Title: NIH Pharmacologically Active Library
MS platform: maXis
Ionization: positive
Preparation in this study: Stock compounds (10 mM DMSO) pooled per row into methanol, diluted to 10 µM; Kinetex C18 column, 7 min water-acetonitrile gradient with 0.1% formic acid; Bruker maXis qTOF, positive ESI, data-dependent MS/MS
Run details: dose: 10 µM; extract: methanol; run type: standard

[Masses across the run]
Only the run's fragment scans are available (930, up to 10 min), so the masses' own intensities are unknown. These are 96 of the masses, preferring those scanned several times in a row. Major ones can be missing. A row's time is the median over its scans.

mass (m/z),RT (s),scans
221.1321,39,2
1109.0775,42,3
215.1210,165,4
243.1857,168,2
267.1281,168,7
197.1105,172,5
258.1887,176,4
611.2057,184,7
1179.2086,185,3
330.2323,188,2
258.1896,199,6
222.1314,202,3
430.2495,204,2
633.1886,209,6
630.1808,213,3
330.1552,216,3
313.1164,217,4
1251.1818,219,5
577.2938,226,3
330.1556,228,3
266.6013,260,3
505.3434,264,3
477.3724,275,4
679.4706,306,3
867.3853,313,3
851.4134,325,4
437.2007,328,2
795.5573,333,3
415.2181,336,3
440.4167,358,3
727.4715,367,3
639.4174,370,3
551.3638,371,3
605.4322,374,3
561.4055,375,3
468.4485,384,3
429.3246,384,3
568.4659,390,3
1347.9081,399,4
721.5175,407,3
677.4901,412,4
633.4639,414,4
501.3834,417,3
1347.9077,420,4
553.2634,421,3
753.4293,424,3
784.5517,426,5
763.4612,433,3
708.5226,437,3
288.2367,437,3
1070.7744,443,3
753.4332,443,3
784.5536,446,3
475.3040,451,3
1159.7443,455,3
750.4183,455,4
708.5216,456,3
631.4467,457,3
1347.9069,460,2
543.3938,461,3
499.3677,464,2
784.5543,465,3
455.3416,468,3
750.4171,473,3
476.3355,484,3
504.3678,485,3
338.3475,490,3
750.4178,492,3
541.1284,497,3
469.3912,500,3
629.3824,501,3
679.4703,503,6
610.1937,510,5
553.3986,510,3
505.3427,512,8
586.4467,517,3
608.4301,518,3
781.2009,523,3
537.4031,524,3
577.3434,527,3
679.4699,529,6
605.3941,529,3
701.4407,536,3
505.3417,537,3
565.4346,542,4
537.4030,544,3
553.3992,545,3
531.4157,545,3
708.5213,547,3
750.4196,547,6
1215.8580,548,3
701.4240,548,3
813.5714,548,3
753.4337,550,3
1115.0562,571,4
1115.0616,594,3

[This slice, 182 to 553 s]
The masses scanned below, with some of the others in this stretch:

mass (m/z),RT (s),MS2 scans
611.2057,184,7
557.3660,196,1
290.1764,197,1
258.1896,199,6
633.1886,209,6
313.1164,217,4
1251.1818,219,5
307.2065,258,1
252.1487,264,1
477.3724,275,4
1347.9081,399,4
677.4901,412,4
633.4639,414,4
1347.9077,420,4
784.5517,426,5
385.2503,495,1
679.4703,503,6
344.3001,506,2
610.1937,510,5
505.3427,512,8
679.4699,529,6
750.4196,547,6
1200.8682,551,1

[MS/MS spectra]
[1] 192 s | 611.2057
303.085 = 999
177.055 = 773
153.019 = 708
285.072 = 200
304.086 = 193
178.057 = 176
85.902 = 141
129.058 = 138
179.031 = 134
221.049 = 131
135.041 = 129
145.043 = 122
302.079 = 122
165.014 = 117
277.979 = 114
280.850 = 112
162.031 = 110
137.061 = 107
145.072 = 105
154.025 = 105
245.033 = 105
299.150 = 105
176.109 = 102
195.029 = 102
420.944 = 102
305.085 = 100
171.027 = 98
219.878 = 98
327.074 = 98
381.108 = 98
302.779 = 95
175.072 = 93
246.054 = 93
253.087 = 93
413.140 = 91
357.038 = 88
Tentative composition C28H35O15+.
Ranked candidates for C28H34O15 [M+H]+:
- Neohesperidin, COc1ccc(C2CC(=O)c3c(O)cc(OC4OC(CO)C(O)C(O)C4OC4OC(C)C(O)C(O)C4O)cc3O2)cc1O 0.11
- none of these 0.89
Assigned peaks:
- 137.061 = C8H9O2+
- 153.019 = C7H5O4+
- 171.027 = C7H7O5+
- 177.055 = C10H9O3+
- 195.029 = C9H7O5+
- 253.087 = C16H13O3+
- 299.150 = C15H23O6+
- 303.085 = C16H15O6+
- 305.085 = C12H17O9+

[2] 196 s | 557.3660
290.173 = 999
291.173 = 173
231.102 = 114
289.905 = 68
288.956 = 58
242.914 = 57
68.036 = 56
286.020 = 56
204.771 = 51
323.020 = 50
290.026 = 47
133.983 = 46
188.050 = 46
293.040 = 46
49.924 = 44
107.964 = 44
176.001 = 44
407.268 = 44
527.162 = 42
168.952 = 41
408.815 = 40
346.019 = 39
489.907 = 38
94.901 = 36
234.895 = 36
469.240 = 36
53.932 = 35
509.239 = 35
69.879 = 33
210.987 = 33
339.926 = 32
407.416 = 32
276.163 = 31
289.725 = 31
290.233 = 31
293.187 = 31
Tentative composition C38H45N4+. Another ion of the same compound would help confirm this. Much of the strong signal is not assigned to this ion.

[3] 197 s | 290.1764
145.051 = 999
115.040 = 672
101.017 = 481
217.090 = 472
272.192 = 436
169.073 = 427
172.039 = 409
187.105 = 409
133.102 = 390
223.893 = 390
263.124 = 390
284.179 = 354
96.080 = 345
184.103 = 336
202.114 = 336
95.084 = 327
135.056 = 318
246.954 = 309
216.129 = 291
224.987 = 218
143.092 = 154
Tentative composition C17H24NO3+. Another ion of the same compound would help confirm this. Much of the strong signal is not assigned to this ion.

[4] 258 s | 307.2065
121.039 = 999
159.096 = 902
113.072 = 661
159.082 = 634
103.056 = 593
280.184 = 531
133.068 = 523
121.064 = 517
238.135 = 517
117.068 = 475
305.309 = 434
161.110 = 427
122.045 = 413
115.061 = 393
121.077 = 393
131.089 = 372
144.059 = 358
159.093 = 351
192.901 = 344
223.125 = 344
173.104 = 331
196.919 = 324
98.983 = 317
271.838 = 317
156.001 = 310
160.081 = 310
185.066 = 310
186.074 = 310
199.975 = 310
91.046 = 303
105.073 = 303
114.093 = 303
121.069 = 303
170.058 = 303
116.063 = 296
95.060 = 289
Tentative composition C22H27O+. Another ion of the same compound would help confirm this. Much of the strong signal is not assigned to this ion.

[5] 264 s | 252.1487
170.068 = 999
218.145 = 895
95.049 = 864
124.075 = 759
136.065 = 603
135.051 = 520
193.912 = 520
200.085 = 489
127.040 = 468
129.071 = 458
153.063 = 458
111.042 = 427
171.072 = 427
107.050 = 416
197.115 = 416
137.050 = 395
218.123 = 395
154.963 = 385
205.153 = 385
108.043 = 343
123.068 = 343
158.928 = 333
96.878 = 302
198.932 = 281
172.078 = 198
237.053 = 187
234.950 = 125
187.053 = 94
Tentative composition C11H18N5O2+. This scan alone may not settle the call. Much of the strong signal is not assigned to this ion.

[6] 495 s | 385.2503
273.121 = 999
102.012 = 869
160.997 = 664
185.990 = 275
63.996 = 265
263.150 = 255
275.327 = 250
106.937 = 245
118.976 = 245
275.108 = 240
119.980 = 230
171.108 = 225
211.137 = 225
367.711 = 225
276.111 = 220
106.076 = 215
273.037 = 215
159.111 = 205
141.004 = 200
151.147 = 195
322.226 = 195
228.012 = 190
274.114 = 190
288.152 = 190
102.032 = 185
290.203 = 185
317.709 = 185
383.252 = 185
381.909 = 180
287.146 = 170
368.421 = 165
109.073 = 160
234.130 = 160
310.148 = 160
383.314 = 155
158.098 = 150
Tentative composition C19H37N4S2+. This scan alone may not settle the call.

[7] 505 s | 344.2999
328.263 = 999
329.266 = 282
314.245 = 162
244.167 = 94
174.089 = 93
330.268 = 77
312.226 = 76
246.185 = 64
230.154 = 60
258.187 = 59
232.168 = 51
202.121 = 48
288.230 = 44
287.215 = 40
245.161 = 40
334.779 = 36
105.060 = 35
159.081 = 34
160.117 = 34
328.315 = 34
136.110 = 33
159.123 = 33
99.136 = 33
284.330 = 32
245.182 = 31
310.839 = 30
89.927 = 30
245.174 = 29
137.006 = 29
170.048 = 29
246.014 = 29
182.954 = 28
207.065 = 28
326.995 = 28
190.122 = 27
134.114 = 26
Tentative composition C23H38NO+.
Assigned peaks:
- 174.089 = C11H12NO+
- 202.121 = C13H16NO+
- 230.154 = C15H20NO+
- 232.168 = C15H22NO+
- 244.167 = C16H22NO+
- 246.185 = C16H24NO+ loss of C7H14
- 258.187 = C17H24NO+ loss of C6H14
- 288.230 = C19H30NO+ loss of C4H8
- 314.245 = C21H32NO+ loss of C2H6
- 328.263 = C22H34NO+ loss of CH4

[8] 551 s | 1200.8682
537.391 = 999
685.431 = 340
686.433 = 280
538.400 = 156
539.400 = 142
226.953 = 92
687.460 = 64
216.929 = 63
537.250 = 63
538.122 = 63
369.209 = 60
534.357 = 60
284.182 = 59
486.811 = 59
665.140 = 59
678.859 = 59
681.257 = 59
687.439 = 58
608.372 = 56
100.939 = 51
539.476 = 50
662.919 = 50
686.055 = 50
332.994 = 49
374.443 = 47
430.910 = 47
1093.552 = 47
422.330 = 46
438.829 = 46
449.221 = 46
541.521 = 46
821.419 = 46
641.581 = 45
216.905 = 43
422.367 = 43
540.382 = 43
Tentative composition C63H114N11O11+. Much of the strong signal is not assigned to this ion.

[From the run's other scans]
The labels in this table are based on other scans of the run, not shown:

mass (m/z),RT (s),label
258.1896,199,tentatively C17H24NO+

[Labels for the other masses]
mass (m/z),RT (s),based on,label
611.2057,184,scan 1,tentatively C28H35O15+
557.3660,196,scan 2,tentatively C38H45N4+ (the spectrum may be mixed)
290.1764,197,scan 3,tentatively C17H24NO3+ (the spectrum may be mixed)
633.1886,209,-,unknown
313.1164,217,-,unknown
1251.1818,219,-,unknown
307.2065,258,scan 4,tentatively C22H27O+ (the spectrum may be mixed)
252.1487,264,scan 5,tentatively C11H18N5O2+ (the spectrum may be mixed)
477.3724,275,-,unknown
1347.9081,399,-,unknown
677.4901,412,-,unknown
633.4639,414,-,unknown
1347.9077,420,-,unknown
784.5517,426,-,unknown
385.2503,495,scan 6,tentatively C19H37N4S2+
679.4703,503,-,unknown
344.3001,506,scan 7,tentatively C23H38NO+
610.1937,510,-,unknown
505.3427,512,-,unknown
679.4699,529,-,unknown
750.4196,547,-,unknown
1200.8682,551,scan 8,tentatively C63H114N11O11+ (the spectrum may be mixed)